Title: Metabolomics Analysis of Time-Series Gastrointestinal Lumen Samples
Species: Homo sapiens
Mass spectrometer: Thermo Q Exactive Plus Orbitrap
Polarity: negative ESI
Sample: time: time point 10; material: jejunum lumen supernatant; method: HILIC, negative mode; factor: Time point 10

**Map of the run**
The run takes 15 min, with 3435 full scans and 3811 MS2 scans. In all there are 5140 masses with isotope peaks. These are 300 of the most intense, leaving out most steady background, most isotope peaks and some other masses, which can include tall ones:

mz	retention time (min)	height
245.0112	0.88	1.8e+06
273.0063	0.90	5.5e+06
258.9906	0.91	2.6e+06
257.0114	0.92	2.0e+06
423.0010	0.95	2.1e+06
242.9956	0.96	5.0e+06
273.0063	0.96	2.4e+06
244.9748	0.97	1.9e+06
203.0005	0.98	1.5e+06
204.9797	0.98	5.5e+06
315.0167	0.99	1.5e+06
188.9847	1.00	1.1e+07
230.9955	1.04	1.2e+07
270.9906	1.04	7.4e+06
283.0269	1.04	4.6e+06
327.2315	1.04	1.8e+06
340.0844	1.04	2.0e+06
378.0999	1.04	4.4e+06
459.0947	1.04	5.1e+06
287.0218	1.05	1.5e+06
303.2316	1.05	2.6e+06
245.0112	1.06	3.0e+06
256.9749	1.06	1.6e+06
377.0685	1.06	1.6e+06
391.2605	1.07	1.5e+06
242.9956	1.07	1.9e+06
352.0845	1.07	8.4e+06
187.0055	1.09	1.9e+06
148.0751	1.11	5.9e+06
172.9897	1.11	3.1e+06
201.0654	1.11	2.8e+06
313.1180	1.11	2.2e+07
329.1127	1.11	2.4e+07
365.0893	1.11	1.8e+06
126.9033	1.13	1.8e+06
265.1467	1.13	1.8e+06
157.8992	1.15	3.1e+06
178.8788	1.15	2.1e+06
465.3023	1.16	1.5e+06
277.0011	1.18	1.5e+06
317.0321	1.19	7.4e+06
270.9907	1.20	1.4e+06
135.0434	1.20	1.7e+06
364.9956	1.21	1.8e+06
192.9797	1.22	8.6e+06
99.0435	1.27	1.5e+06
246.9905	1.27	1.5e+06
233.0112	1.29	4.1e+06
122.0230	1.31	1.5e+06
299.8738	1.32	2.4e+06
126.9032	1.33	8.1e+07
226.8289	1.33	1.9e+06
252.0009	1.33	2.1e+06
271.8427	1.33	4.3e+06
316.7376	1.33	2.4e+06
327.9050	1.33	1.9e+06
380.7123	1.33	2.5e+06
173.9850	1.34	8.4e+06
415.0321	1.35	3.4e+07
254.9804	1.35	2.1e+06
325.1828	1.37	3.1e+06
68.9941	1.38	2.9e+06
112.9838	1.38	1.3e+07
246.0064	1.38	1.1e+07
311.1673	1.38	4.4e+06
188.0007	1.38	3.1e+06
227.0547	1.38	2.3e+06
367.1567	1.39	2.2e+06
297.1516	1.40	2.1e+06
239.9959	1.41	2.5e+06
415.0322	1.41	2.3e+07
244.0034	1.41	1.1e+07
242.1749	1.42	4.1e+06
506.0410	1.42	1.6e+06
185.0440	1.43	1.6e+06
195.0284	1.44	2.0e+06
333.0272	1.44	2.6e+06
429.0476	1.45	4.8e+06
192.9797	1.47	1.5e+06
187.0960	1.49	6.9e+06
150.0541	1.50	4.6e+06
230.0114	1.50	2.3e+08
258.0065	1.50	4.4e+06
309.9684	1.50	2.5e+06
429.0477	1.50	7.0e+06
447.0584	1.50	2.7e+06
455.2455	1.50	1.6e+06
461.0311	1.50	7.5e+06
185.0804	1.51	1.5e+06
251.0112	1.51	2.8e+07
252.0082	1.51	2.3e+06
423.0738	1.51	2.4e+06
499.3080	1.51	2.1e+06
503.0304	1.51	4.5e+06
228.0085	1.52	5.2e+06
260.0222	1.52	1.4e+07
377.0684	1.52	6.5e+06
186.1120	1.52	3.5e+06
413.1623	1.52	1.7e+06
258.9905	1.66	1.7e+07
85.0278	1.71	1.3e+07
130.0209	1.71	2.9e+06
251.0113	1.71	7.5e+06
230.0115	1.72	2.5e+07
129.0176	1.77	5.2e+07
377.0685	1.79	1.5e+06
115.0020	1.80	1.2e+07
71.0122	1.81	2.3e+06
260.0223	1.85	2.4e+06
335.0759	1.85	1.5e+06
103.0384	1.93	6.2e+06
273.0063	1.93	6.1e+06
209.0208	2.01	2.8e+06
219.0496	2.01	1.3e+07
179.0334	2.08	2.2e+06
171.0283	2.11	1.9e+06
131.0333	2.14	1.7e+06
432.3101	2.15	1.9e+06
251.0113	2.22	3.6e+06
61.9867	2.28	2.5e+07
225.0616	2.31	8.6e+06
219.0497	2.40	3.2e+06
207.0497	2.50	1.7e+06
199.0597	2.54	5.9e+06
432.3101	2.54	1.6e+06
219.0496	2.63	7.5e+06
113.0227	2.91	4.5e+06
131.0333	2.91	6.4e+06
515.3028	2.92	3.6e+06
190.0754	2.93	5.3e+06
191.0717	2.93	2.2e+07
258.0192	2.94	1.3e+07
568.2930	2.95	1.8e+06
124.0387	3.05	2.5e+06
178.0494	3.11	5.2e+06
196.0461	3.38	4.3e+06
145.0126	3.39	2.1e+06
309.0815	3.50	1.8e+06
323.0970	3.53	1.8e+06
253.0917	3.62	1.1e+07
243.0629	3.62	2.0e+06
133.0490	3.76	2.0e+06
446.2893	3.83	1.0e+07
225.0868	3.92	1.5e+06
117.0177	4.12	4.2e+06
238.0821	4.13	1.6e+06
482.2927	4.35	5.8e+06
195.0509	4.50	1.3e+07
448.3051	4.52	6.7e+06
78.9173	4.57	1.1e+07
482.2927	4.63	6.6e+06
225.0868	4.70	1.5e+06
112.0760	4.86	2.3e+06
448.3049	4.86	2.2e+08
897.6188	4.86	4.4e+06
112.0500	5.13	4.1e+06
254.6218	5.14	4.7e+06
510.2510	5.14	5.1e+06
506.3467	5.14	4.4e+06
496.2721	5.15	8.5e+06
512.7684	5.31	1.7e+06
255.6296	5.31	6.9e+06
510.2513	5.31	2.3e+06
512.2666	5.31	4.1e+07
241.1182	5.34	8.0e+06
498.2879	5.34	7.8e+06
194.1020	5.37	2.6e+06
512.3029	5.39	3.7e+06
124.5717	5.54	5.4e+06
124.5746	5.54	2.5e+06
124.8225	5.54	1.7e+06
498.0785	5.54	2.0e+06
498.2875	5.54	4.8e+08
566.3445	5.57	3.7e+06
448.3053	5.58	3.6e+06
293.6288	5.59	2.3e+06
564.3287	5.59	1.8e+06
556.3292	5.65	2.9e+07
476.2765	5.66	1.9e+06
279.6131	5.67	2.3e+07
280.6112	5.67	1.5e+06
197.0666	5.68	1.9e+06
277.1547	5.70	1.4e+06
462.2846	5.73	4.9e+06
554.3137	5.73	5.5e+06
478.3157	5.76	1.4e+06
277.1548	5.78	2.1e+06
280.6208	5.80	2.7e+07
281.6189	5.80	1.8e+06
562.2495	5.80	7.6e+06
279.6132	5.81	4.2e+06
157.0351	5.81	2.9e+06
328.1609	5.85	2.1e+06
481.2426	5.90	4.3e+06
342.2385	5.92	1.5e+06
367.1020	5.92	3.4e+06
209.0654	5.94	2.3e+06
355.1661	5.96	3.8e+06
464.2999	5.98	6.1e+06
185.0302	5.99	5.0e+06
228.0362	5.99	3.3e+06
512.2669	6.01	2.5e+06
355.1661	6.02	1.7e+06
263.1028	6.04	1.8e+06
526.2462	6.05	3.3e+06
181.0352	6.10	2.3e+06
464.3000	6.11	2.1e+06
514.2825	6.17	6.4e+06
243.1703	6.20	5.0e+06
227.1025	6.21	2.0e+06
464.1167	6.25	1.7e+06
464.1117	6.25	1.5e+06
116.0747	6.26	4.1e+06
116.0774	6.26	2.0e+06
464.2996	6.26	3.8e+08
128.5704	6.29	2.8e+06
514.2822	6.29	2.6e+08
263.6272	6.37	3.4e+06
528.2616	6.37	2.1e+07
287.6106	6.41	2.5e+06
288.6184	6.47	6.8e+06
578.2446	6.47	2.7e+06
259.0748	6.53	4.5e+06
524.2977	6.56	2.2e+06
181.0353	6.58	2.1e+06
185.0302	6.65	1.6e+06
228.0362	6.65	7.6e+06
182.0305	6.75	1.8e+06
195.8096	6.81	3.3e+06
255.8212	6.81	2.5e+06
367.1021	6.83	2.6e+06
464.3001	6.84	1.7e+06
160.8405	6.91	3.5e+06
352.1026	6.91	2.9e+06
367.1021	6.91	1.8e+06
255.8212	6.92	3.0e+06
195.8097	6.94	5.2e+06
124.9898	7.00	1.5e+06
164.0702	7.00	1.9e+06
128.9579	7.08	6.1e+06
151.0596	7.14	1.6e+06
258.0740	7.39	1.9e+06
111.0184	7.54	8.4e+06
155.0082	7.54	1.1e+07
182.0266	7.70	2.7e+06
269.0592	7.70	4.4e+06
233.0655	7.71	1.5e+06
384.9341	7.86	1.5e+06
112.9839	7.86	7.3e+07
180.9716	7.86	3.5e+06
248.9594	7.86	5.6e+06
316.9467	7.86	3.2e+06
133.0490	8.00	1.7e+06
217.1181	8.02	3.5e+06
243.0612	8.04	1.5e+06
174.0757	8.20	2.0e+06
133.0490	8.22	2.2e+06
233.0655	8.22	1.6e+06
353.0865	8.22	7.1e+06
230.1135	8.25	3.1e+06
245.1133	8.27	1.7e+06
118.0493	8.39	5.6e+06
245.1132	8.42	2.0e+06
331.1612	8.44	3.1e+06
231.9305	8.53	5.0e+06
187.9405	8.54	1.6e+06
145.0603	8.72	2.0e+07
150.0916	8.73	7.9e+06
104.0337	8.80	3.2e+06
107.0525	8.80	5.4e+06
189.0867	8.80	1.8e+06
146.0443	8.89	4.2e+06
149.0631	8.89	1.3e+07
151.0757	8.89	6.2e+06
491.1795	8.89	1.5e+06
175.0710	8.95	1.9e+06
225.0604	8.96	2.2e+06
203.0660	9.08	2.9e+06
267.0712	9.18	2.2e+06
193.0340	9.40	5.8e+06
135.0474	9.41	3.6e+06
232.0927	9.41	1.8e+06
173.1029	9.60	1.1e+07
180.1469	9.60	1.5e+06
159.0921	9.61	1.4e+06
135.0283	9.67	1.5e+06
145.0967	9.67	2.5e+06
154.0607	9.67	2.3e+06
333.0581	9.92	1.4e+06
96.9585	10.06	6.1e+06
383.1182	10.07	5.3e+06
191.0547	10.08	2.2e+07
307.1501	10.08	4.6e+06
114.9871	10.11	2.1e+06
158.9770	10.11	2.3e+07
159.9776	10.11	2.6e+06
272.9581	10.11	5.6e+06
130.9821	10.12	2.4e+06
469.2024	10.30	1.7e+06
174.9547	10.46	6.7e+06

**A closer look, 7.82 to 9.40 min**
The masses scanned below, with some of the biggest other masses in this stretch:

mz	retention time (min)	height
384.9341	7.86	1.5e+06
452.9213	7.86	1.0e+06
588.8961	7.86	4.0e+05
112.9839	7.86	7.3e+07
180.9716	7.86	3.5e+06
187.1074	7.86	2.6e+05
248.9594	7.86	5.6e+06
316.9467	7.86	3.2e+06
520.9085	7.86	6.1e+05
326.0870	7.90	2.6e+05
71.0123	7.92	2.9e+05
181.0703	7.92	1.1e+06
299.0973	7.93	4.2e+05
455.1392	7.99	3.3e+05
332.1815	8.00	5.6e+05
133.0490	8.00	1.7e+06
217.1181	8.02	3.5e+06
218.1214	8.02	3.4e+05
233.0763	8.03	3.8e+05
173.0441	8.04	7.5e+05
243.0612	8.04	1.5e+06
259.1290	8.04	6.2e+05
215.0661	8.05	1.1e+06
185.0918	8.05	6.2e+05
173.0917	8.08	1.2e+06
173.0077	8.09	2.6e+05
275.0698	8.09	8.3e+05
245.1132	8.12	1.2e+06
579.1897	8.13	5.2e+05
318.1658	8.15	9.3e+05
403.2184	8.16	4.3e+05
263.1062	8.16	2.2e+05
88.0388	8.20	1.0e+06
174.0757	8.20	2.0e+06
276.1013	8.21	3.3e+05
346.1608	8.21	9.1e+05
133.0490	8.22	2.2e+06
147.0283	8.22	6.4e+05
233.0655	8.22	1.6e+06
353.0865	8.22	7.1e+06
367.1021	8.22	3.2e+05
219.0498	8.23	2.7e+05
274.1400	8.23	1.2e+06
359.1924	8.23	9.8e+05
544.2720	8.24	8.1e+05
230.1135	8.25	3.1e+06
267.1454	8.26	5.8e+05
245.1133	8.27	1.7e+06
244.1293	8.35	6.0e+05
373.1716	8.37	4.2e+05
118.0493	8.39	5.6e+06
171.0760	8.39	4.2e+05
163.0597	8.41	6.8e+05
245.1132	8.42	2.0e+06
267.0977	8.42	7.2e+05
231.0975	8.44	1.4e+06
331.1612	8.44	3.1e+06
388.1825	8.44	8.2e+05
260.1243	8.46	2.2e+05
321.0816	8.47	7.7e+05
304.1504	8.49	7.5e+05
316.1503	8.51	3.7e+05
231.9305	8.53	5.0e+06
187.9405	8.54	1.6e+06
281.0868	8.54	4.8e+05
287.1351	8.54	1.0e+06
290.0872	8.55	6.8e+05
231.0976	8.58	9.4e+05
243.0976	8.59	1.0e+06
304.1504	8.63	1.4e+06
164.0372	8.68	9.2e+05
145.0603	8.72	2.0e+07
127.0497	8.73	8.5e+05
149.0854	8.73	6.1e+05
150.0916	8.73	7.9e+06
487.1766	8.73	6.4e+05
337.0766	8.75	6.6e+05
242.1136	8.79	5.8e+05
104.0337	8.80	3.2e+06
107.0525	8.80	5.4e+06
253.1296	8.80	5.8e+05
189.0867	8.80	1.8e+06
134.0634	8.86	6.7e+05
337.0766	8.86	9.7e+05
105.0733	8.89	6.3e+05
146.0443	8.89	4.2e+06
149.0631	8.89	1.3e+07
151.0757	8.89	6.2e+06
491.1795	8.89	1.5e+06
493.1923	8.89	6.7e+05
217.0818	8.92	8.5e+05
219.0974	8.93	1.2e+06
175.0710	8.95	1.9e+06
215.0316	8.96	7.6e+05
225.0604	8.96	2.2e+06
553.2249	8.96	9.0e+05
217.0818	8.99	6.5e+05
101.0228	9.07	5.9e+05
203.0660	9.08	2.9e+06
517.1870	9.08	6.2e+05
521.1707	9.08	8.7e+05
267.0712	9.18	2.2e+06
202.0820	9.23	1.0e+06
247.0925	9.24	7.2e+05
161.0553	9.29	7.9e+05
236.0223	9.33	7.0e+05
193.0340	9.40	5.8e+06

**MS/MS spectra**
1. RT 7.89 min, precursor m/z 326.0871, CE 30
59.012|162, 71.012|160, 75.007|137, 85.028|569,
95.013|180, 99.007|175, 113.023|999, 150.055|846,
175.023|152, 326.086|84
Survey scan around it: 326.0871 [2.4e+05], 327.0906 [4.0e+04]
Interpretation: Level 2: Acetaminophen glucuronide | C14H17NO8 | [M-H]- | CC(=O)Nc1ccc(OC2OC(C(=O)O)C(O)C(O)C2O)cc1 Regioisomers cannot be ruled out by MS2.
Peaks: m/z 71.012 C3H3O2-; m/z 75.007 C2H3O3-; m/z 85.028 C4H5O2-; m/z 95.013 C5H3O2-; m/z 99.007 C4H3O3-; m/z 113.023 C5H5O3-; m/z 150.055 C8H8NO2-; m/z 175.023 C6H7O6-; m/z 326.086 C14H16NO8- precursor

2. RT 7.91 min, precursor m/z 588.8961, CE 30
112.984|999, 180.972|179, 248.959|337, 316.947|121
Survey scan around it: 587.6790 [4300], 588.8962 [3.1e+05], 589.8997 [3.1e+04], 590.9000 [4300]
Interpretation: Reads as inorganic or metal-containing ion.

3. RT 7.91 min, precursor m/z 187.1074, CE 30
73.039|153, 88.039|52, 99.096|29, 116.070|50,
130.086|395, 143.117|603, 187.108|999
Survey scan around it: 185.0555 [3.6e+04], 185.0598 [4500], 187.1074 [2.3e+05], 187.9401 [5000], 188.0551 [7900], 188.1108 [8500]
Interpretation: [M-H]- of C8H16N2O3; a weak lead is Gly-Leu, CC(C)CC(NC(=O)CN)C(=O)O or something close to it.
Peaks: m/z 73.039 C2H5N2O-; m/z 88.039 C3H6NO2-; m/z 130.086 C6H12NO2-; m/z 143.117 C7H15N2O-; m/z 187.108 C8H15N2O3- precursor

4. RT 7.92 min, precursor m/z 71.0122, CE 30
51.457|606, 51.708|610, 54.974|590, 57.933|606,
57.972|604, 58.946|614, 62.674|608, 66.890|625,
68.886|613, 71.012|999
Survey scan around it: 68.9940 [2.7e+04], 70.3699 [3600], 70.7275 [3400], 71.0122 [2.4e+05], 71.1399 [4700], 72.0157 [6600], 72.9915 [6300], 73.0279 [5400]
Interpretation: Reads as inorganic or metal-containing ion.

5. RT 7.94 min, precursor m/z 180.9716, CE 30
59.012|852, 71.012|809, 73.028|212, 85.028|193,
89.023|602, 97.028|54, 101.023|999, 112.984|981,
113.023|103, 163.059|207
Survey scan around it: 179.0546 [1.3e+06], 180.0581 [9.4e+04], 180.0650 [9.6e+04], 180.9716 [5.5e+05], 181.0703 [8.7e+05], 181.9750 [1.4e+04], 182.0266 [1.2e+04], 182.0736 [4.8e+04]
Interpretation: Formula: undetermined. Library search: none. The spectrum may be mixed.

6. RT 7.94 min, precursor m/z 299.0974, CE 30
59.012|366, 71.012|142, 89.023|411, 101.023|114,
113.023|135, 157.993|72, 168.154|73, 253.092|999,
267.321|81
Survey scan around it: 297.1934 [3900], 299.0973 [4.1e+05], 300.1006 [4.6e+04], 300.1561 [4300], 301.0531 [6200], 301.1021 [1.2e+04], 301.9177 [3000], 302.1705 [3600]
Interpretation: The ion is C10H19O10-.

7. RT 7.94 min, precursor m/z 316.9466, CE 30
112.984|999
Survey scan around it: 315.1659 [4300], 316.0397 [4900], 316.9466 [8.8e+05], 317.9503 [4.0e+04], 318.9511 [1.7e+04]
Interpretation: Likely salt cluster ion: C5H5O10Na4-.

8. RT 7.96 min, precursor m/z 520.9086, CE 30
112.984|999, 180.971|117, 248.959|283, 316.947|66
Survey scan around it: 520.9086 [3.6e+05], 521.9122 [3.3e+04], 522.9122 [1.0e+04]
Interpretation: Reads as inorganic or metal-containing ion.

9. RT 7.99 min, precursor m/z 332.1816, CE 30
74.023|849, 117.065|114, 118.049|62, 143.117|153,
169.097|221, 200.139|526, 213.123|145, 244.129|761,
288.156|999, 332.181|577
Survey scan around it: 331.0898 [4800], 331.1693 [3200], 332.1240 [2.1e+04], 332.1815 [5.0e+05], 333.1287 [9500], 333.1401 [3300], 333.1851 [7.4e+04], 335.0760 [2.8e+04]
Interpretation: C14H26N3O6-; most likely C14H27N3O6 as [M-H]-. No structure assigned. Class: Polypeptides.
Peaks: m/z 74.023 C2H4NO2-; m/z 117.065 C4H9N2O2-; m/z 118.049 C4H8NO3-; m/z 143.117 C7H15N2O-; m/z 169.097 C8H13N2O2-; m/z 200.139 C9H18N3O2-; m/z 213.123 C10H17N2O3-; m/z 332.181 C14H26N3O6- precursor

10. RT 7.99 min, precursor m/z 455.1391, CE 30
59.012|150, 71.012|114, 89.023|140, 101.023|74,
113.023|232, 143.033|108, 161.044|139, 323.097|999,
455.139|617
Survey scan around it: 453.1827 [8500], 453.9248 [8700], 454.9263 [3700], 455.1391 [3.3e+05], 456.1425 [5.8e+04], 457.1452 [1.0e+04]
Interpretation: Losses from the precursor: C5H8O4 to 323.097. Low-mass fragments fit 113.023 C5H5O3-, 101.023 C4H5O3-, 89.023 C3H5O3-. Possible markers: 113.023 (hexuronic acid or hexose fragment). Tentative formulas, best first: C18H23N4O10-, score 0.25. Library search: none.

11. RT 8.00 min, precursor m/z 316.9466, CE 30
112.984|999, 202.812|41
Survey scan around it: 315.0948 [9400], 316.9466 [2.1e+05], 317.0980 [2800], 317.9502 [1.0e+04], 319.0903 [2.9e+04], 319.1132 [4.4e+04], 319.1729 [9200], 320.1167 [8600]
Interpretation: Likely salt cluster ion: C5H5O10Na4-.

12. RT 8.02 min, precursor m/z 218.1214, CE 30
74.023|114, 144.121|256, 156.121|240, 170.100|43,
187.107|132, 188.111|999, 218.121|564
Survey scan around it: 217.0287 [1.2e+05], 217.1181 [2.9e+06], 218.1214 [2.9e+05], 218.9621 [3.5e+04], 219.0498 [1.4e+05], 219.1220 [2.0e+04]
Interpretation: The ion is C9H17N2O4-. What was isolated is the M+1 isotope of that ion.

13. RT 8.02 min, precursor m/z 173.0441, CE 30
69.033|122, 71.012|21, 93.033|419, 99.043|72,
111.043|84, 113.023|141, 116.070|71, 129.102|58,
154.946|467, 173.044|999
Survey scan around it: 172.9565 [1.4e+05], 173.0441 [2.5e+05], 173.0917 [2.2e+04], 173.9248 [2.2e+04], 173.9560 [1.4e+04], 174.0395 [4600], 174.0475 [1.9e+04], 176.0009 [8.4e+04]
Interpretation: The ion is C7H9O5-.
Peaks: m/z 69.033 C4H5O-; m/z 93.033 C6H5O-; m/z 99.043 C5H7O2-; m/z 111.043 C6H7O2-; m/z 113.023 C5H5O3-; m/z 173.044 C7H9O5- precursor

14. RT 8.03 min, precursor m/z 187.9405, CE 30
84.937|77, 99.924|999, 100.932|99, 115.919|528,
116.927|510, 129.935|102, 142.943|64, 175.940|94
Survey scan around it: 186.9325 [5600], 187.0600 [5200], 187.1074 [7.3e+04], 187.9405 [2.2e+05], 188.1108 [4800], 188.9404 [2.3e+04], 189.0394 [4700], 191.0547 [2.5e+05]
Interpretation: Reads as inorganic or metal-containing ion.

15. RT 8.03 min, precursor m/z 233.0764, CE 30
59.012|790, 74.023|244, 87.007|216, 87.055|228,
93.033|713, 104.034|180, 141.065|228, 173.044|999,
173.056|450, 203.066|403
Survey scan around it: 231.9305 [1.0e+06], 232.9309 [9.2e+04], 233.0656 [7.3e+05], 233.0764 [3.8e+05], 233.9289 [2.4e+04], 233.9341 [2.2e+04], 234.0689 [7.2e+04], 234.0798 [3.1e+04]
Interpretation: Ion formula probably C8H13N2O6-. Another ion of the same compound would help confirm this. The spectrum may be mixed.
Peaks: m/z 59.012 C2H3O2-; m/z 74.023 C2H4NO2-; m/z 87.007 C3H3O3-; m/z 87.055 C3H7N2O-; m/z 93.033 C6H5O-; m/z 104.034 C3H6NO3-; m/z 141.065 C6H9N2O2-; m/z 173.044 C7H9O5-; m/z 173.056 C6H9N2O4-; m/z 203.066 C7H11N2O5-

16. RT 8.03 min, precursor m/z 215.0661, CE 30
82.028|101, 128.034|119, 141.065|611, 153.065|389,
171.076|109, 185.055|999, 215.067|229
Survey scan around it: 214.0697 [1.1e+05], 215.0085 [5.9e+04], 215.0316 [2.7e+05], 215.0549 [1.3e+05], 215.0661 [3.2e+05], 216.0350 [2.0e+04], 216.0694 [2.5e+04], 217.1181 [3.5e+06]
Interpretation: Likely O=C1CCC(C(=O)NC(CO)C(=O)O)N1 or a close isomer (C8H12N2O5, [M-H]-). Class: Carboxylic acids and derivatives. The spectrum may be mixed.
Peaks: m/z 82.028 C4H4NO-; m/z 128.034 C5H6NO3-; m/z 141.065 C6H9N2O2-; m/z 153.065 C7H9N2O2-; m/z 171.076 C7H11N2O3-; m/z 185.055 C7H9N2O4-; m/z 215.067 C8H11N2O5- precursor

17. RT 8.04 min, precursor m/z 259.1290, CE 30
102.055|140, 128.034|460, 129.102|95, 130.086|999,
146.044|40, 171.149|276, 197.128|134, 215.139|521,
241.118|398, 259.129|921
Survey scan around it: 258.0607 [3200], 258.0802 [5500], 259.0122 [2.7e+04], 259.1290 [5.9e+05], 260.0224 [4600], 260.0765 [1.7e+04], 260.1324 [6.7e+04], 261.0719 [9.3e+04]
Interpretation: [M-H]- of C11H20N2O5; a weak lead is Leu-Glu, CC(C)CC(N)C(=O)NC(CCC(=O)O)C(=O)O or something close to it.
Peaks: m/z 102.055 C4H8NO2-; m/z 128.034 C5H6NO3-; m/z 129.102 C6H13N2O-; m/z 130.086 C6H12NO2-; m/z 146.044 C5H8NO4-; m/z 171.149 C9H19N2O-; m/z 197.128 C10H17N2O2-; m/z 215.139 C10H19N2O3-; m/z 241.118 C11H17N2O4-; m/z 259.129 C11H19N2O5- precursor
Chance of each structure for C11H20N2O5 [M-H]-: Leu-Glu, CC(C)CC(N)C(=O)NC(CCC(=O)O)C(=O)O 0.10; Isoleucylglutamate, CCC(C)C(N)C(=O)NC(CCC(=O)O)C(=O)O 0.07; none of these 0.83

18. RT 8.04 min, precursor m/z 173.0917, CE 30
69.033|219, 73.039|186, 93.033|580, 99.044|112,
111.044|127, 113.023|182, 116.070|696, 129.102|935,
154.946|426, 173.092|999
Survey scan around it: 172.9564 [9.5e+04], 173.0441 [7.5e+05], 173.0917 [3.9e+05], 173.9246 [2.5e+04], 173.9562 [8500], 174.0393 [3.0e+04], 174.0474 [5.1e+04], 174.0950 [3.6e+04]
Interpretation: [M-H]- of C7H14N2O3; a weak lead is Gly-Val, CC(C)C(NC(=O)CN)C(=O)O or something close to it. The spectrum may be mixed.
Peaks: m/z 69.033 C4H5O-; m/z 73.039 C2H5N2O-; m/z 93.033 C6H5O-; m/z 99.044 C5H7O2-; m/z 111.044 C6H7O2-; m/z 113.023 C5H5O3-; m/z 116.070 C5H10NO2-; m/z 129.102 C6H13N2O-; m/z 173.092 C7H13N2O3- precursor
Chance of each structure for C7H14N2O3 [M-H]-: Gly-Val, CC(C)C(NC(=O)CN)C(=O)O 0.23; Glycylnorvaline, CCCC(NC(=O)CN)C(=O)O 0.04; none of these 0.73

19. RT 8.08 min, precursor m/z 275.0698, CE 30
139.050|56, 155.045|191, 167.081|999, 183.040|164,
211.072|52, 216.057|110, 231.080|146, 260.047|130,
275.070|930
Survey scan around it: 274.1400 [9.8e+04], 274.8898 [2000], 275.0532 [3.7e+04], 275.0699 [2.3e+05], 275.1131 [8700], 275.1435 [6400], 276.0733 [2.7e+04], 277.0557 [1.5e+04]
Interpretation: C10H15N2O5S-; most likely C10H16N2O5S as [M-H]-. No structure assigned. Class: Carboxylic acids and derivatives.
Peaks: m/z 139.050 C6H7N2O2-; m/z 155.045 C6H7N2O3-; m/z 167.081 C8H11N2O2-; m/z 183.040 C7H7N2O4-; m/z 231.080 C9H15N2O3S-; m/z 275.070 C10H15N2O5S- precursor
Chance of each structure for C10H16N2O5S [M-H]-: CS(=O)CCC(NC(=O)C1CCC(=O)N1)C(=O)O (in silico) 0.13; none of these 0.87

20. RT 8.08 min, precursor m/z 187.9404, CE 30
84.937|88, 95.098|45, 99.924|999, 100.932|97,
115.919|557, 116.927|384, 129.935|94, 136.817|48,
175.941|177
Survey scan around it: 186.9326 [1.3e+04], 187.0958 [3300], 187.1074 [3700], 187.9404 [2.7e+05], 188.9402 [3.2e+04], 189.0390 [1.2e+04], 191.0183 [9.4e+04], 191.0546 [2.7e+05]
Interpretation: Reads as inorganic or metal-containing ion.

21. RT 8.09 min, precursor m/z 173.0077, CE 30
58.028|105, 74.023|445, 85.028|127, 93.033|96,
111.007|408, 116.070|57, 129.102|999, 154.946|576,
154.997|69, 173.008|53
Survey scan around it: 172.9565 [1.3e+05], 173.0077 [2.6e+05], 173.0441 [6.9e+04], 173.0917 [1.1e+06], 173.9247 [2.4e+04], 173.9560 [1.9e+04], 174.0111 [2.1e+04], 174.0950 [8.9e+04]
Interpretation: C6H5O6-; most likely C6H6O6 as [M-H]-. No structure assigned. Much of the strong signal is not assigned to this ion. The spectrum may be mixed.

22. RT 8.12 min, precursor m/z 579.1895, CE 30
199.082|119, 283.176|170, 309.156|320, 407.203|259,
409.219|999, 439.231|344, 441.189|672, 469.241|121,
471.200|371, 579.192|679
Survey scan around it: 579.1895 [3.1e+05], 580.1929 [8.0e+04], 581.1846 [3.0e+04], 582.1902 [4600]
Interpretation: Formula: undetermined. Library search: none.

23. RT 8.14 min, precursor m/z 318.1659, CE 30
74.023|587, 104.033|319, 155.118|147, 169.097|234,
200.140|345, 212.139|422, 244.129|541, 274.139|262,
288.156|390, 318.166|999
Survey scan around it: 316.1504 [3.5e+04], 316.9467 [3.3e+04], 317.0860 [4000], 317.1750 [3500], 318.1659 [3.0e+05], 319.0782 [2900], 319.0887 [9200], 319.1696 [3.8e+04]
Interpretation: The ion is C13H24N3O6-. Class: Polypeptides.
Peaks: m/z 74.023 C2H4NO2-; m/z 104.033 C3H6NO3-; m/z 155.118 C8H15N2O-; m/z 169.097 C8H13N2O2-; m/z 212.139 C10H18N3O2-; m/z 244.129 C10H18N3O4-; m/z 274.139 C11H20N3O5-; m/z 318.166 C13H24N3O6- precursor

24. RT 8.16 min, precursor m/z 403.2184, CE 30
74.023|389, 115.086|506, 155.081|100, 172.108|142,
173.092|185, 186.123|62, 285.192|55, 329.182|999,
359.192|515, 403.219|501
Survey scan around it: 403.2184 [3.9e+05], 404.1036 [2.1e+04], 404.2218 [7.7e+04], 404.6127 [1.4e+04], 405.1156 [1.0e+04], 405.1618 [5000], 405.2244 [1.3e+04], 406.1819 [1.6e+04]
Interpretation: Low-mass fragments fit 173.092 C7H13N2O3-, 115.086 C5H11N2O-, 74.023 C2H4NO2-. Possible markers: 74.023 (glycinate). Tentative formulas, best first: C17H31N4O7-, score 0.24. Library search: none.

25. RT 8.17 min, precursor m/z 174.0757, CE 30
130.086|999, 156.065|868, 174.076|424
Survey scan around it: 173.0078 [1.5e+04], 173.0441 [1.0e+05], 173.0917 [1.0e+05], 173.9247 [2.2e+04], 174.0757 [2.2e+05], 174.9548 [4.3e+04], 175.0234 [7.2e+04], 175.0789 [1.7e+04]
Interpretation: C7H12NO4-; most likely C7H13NO4 as [M-H]-. No structure assigned. Class: Carboxylic acids and derivatives.
Peaks: m/z 130.086 C6H12NO2-; m/z 156.065 C7H10NO3-; m/z 174.076 C7H12NO4- precursor
Chance of each structure for C7H13NO4 [M-H]-: 2-(dimethylamino)pentanedioic acid, CN(C)C(CCC(=O)O)C(=O)O 0.28; 2-(ethylamino)pentanedioic acid, CCNC(CCC(=O)O)C(=O)O 0.10; none of these 0.62

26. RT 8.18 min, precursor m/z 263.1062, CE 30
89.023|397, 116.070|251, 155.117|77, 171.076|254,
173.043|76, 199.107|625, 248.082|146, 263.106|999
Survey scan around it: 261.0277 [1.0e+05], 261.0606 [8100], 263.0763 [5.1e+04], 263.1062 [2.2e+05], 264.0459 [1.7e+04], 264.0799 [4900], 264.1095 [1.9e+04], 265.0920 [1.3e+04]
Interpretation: C10H19N2O4S-; most likely C10H20N2O4S as [M-H]-. No structure assigned. Class: Carboxylic acids and derivatives.
Peaks: m/z 89.023 C3H5O3-; m/z 116.070 C5H10NO2-; m/z 155.117 C8H15N2O-; m/z 171.076 C7H11N2O3-; m/z 199.107 C9H15N2O3-; m/z 263.106 C10H19N2O4S- precursor
Chance of each structure for C10H20N2O4S [M-H]-: CC(C)C(N)C(=O)NC(CC[S+](C)[O-])C(=O)O 0.19; CC(C)C(NC(=O)C(N)CCS(C)=O)C(=O)O (in silico) 0.13; none of these 0.68

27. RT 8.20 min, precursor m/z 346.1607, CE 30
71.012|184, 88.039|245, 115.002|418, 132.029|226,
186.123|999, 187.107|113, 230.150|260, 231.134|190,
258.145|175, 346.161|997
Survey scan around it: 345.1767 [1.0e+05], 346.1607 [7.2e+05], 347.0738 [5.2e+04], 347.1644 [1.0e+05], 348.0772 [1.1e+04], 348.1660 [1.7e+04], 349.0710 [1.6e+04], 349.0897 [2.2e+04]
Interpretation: The ion is C14H24N3O7-.
Peaks: m/z 71.012 C3H3O2-; m/z 88.039 C3H6NO2-; m/z 115.002 C4H3O4-; m/z 132.029 C4H6NO4-; m/z 186.123 C8H16N3O2-; m/z 187.107 C8H15N2O3-; m/z 231.134 C10H19N2O4-; m/z 346.161 C14H24N3O7- precursor

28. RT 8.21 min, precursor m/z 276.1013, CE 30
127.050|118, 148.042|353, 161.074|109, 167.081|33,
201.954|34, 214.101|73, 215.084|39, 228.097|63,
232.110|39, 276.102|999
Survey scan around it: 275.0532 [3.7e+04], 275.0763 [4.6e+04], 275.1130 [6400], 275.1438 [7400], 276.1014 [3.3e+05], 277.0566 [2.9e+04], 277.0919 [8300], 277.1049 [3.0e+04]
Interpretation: The ion is C10H18N3O4S-. Class: Carboxylic acids and derivatives.
Peaks: m/z 127.050 C5H7N2O2-; m/z 148.042 C5H10NO2S-; m/z 161.074 C6H13N2OS-; m/z 167.081 C8H11N2O2-; m/z 214.101 C9H16N3OS-; m/z 215.084 C9H15N2O2S-; m/z 228.097 C9H14N3O4-; m/z 232.110 C9H18N3O2S-; m/z 276.102 C10H18N3O4S- precursor

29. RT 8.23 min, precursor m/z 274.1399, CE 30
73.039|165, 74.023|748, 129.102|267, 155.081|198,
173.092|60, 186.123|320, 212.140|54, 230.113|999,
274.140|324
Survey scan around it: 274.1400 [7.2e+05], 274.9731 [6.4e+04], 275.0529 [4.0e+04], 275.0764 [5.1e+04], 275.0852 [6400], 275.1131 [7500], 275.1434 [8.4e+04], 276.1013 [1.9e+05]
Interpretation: C11H20N3O5-; most likely C11H21N3O5 as [M-H]-. No structure assigned. Class: Carboxylic acids and derivatives.
Peaks: m/z 73.039 C2H5N2O-; m/z 74.023 C2H4NO2-; m/z 129.102 C6H13N2O-; m/z 155.081 C7H11N2O2-; m/z 173.092 C7H13N2O3-; m/z 186.123 C8H16N3O2-; m/z 230.113 C9H16N3O4-; m/z 274.140 C11H20N3O5- precursor
Chance of each structure for C11H21N3O5 [M-H]-: Gly-Val-Thr, CC(C)C(NC(=O)CN)C(=O)NC(C(=O)O)C(C)O 0.50; none of these 0.50

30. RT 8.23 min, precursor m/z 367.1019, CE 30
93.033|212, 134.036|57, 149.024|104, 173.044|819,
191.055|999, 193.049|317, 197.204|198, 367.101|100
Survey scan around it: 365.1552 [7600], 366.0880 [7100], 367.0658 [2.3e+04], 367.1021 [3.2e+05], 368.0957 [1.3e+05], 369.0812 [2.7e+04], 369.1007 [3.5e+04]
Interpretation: The ion is C17H19O9-. Class: Organooxygen compounds.
Peaks: m/z 93.033 C6H5O-; m/z 149.024 C8H5O3-; m/z 173.044 C7H9O5-; m/z 191.055 C7H11O6-; m/z 193.049 C10H9O4-; m/z 367.101 C17H19O9- precursor

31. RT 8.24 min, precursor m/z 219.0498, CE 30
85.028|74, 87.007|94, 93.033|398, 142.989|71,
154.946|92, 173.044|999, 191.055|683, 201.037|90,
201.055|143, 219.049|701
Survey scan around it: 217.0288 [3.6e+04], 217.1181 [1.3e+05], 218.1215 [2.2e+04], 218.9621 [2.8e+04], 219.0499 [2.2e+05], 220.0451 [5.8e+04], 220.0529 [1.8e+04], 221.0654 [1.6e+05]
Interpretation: The ion is C8H11O7-.
Peaks: m/z 85.028 C4H5O2-; m/z 87.007 C3H3O3-; m/z 93.033 C6H5O-; m/z 173.044 C7H9O5-; m/z 191.055 C7H11O6-; m/z 201.037 C8H9O6-; m/z 219.049 C8H11O7- precursor

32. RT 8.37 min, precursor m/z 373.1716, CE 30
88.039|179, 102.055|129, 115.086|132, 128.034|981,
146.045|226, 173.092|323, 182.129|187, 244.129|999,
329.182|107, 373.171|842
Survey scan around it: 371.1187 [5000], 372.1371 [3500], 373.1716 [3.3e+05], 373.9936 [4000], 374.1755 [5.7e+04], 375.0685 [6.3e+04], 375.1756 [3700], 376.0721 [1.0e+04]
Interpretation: The ion is C15H25N4O7-. Class: Polypeptides.
Peaks: m/z 88.039 C3H6NO2-; m/z 102.055 C4H8NO2-; m/z 115.086 C5H11N2O-; m/z 128.034 C5H6NO3-; m/z 146.045 C5H8NO4-; m/z 173.092 C7H13N2O3-; m/z 182.129 C9H16N3O-; m/z 373.171 C15H25N4O7- precursor

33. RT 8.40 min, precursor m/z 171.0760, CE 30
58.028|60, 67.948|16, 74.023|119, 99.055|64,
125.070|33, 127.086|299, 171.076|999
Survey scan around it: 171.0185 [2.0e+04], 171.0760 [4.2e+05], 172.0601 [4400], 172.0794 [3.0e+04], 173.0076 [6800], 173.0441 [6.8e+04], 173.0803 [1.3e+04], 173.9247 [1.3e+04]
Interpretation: The ion is C7H11N2O3-. Class: Carboxylic acids and derivatives. Possibly formed in the source.
Peaks: m/z 58.028 C2H4NO-; m/z 74.023 C2H4NO2-; m/z 99.055 C4H7N2O-; m/z 125.070 C6H9N2O-; m/z 127.086 C6H11N2O-; m/z 171.076 C7H11N2O3- precursor

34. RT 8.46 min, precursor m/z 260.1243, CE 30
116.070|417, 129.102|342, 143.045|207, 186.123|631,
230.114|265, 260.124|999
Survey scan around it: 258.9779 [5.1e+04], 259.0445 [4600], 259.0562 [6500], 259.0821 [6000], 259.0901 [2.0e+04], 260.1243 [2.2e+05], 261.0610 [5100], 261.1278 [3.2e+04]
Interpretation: C10H18N3O5-; most likely C10H19N3O5 as [M-H]-. No structure assigned.
Peaks: m/z 116.070 C5H10NO2-; m/z 129.102 C6H13N2O-; m/z 143.045 C5H7N2O3-; m/z 186.123 C8H16N3O2-; m/z 260.124 C10H18N3O5- precursor
Chance of each structure for C10H19N3O5 [M-H]-: Ser-Gly-Val, CC(C)C(NC(=O)CNC(=O)C(N)CO)C(=O)O 0.42; Gly-Ser-Val, CC(C)C(NC(=O)C(CO)NC(=O)CN)C(=O)O 0.08; none of these 0.50

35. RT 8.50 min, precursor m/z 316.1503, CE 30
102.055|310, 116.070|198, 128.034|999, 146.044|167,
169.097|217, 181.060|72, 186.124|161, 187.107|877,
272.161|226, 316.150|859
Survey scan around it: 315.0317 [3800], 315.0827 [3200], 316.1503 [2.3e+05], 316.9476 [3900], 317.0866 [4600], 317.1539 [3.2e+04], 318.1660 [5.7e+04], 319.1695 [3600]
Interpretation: The ion is C13H22N3O6-.
Peaks: m/z 102.055 C4H8NO2-; m/z 116.070 C5H10NO2-; m/z 128.034 C5H6NO3-; m/z 146.044 C5H8NO4-; m/z 169.097 C8H13N2O2-; m/z 181.060 C8H9N2O3-; m/z 186.124 C8H16N3O2-; m/z 187.107 C8H15N2O3-; m/z 272.161 C12H22N3O4-; m/z 316.150 C13H22N3O6- precursor

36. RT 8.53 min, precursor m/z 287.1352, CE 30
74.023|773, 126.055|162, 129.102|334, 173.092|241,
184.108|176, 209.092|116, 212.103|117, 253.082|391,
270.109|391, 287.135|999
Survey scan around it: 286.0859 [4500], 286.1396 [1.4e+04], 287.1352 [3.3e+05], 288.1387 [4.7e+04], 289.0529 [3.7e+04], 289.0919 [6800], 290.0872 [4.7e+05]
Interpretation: The ion is C11H19N4O5-. Possibly formed in the source.
Peaks: m/z 74.023 C2H4NO2-; m/z 126.055 C6H8NO2-; m/z 129.102 C6H13N2O-; m/z 173.092 C7H13N2O3-; m/z 184.108 C8H14N3O2-; m/z 209.092 C10H13N2O3-; m/z 287.135 C11H19N4O5- precursor

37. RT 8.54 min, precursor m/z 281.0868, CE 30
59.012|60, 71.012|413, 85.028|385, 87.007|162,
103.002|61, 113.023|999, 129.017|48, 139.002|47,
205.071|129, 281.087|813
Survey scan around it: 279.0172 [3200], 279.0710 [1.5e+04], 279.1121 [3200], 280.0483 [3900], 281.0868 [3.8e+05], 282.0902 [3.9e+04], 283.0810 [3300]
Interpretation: The ion is C10H17O9-.
Peaks: m/z 59.012 C2H3O2-; m/z 71.012 C3H3O2-; m/z 85.028 C4H5O2-; m/z 87.007 C3H3O3-; m/z 103.002 C3H3O4-; m/z 113.023 C5H5O3-; m/z 129.017 C5H5O4-; m/z 205.071 C8H13O6-; m/z 281.087 C10H17O9- precursor

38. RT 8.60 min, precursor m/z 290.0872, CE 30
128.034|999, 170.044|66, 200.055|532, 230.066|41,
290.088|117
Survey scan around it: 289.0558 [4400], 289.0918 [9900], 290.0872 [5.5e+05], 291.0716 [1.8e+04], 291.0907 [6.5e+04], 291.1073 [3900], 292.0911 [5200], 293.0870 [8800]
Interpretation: C11H16NO8-; most likely C11H17NO8 as [M-H]-. No structure assigned. Class: Carboxylic acids and derivatives.
Peaks: m/z 128.034 C5H6NO3-; m/z 170.044 C7H8NO4-; m/z 200.055 C8H10NO5-; m/z 230.066 C9H12NO6-; m/z 290.088 C11H16NO8- precursor

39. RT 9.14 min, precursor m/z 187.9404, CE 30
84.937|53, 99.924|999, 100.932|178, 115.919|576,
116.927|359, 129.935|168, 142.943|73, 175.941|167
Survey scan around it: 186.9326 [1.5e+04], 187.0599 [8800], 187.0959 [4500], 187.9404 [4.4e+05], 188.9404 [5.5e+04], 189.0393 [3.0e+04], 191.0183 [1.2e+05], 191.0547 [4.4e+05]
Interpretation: Reads as inorganic or metal-containing ion.

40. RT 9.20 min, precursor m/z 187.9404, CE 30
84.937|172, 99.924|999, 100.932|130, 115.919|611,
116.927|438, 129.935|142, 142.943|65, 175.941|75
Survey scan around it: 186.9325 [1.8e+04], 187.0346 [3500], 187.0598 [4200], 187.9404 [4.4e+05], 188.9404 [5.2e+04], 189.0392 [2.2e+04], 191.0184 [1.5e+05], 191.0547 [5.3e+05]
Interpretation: Reads as inorganic or metal-containing ion.

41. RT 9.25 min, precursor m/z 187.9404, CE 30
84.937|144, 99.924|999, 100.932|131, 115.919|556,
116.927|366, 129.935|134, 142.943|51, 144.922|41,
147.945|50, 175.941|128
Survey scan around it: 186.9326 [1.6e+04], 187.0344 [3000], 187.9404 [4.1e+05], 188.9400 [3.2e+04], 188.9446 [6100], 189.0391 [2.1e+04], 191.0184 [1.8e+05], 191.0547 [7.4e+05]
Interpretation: Reads as inorganic or metal-containing ion.

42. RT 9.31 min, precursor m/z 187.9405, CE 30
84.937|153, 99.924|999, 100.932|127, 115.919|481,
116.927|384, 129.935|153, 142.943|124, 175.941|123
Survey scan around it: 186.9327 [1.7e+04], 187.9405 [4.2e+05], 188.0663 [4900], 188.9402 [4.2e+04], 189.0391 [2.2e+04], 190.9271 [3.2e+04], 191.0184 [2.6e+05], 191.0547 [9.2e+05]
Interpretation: Reads as inorganic or metal-containing ion.

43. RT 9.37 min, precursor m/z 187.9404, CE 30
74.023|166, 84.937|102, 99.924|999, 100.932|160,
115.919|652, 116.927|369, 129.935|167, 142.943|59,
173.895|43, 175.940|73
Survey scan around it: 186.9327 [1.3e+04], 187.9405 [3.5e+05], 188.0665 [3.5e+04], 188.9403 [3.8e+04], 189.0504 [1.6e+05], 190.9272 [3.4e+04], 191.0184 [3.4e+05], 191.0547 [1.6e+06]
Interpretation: Reads as inorganic or metal-containing ion.

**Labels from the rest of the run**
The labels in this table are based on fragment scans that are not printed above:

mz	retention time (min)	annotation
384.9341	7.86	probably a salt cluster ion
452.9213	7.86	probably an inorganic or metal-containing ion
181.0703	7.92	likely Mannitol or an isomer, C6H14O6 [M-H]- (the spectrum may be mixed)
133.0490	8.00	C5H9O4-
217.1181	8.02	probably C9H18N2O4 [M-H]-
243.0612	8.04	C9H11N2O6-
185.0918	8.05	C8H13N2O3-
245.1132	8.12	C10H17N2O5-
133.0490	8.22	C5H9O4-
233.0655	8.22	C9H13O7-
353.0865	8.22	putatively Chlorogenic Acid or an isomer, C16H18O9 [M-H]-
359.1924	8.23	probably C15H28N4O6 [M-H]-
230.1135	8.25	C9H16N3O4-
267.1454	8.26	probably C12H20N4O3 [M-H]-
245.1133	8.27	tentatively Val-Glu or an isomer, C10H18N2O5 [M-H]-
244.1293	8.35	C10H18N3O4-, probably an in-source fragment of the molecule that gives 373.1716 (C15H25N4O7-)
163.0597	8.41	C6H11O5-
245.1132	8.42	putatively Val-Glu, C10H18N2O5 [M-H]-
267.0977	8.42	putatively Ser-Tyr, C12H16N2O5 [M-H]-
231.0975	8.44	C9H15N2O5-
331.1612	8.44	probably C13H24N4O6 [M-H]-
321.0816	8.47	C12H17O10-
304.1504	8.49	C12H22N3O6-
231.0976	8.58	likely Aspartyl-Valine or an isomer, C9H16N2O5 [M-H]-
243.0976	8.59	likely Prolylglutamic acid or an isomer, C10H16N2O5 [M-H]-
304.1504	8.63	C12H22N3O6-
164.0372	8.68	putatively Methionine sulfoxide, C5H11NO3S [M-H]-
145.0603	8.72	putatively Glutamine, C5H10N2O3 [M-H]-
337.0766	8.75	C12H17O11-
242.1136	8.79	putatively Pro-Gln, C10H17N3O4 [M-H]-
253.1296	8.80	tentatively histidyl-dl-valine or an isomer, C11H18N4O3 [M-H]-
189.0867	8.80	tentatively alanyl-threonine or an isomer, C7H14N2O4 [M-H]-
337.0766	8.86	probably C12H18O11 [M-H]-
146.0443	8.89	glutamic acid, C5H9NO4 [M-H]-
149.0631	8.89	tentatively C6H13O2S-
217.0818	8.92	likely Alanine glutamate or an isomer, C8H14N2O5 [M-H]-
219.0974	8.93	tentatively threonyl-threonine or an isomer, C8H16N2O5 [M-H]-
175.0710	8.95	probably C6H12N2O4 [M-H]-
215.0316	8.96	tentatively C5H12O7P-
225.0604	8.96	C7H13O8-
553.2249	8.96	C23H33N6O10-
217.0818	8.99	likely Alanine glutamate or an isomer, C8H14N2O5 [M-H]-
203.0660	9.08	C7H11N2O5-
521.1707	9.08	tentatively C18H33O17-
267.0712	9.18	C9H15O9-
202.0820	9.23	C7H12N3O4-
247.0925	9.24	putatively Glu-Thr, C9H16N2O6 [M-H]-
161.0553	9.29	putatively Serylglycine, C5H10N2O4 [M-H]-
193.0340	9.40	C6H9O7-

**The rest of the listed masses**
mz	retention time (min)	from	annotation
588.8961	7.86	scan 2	probably an inorganic or metal-containing ion
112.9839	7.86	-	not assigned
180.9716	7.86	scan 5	not assigned
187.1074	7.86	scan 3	tentatively Gly-Leu or an isomer, C8H16N2O3 [M-H]-
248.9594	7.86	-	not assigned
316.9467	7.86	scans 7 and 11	probably a salt cluster ion
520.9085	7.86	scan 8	probably an inorganic or metal-containing ion
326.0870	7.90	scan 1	putatively Acetaminophen glucuronide or an isomer, C14H17NO8 [M-H]-
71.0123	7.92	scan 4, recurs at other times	probably an inorganic or metal-containing ion (perhaps background, or a peak's tail)
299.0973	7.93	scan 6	probably C10H19O10-
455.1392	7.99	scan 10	not assigned
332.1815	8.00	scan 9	probably C14H27N3O6 [M-H]-
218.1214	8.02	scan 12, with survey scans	probably an isotope peak of 217.1181
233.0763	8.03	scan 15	tentatively C8H13N2O6- (the spectrum may be mixed)
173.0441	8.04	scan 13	C7H9O5-
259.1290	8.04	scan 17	tentatively Leu-Glu or an isomer, C11H20N2O5 [M-H]-
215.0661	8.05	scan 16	likely O=C1CCC(C(=O)NC(CO)C(=O)O)N1 or an isomer, C8H12N2O5 [M-H]- (the spectrum may be mixed)
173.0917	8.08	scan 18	tentatively Gly-Val or an isomer, C7H14N2O3 [M-H]- (the spectrum may be mixed)
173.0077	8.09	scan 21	probably C6H6O6 [M-H]- (the spectrum may be mixed)
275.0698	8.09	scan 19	probably C10H16N2O5S [M-H]-
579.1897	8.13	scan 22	not assigned
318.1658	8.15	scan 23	C13H24N3O6-
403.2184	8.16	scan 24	not assigned
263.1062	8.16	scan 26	probably C10H20N2O4S [M-H]-
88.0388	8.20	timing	probably an in-source fragment of the molecule that gives 346.1608 (C14H24N3O7-)
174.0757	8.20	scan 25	probably C7H13NO4 [M-H]-
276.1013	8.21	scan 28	C10H18N3O4S-
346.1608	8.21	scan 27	C14H24N3O7-
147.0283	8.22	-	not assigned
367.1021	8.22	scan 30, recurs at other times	C17H19O9- (perhaps background, or a peak's tail)
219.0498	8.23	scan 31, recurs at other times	C8H11O7- (perhaps background, or a peak's tail)
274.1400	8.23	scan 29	probably C11H21N3O5 [M-H]-
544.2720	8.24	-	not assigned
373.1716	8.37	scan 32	C15H25N4O7-
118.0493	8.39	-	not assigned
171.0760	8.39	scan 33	C7H11N2O3-
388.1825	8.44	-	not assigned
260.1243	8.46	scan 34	probably C10H19N3O5 [M-H]-
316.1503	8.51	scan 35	C13H22N3O6-
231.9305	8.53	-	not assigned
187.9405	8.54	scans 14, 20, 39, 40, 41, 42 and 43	probably an inorganic or metal-containing ion
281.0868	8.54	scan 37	C10H17O9-
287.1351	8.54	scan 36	C11H19N4O5-
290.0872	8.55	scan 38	probably C11H17NO8 [M-H]-
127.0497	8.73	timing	probably [M-H-H2O]- of the molecule that gives 145.0603 (putatively Glutamine)
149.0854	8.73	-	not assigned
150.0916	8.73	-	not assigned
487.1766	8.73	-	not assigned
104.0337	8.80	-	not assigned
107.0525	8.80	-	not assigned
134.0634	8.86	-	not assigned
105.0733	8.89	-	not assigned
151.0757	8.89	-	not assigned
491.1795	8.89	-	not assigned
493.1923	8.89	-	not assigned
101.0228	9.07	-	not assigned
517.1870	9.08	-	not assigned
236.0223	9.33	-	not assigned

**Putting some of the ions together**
- At 8.72 min, 2 masses probably come from one molecule, putatively Glutamine (C5H10N2O3): 145.0603 [M-H]- and 127.0497 [M-H-H2O]-.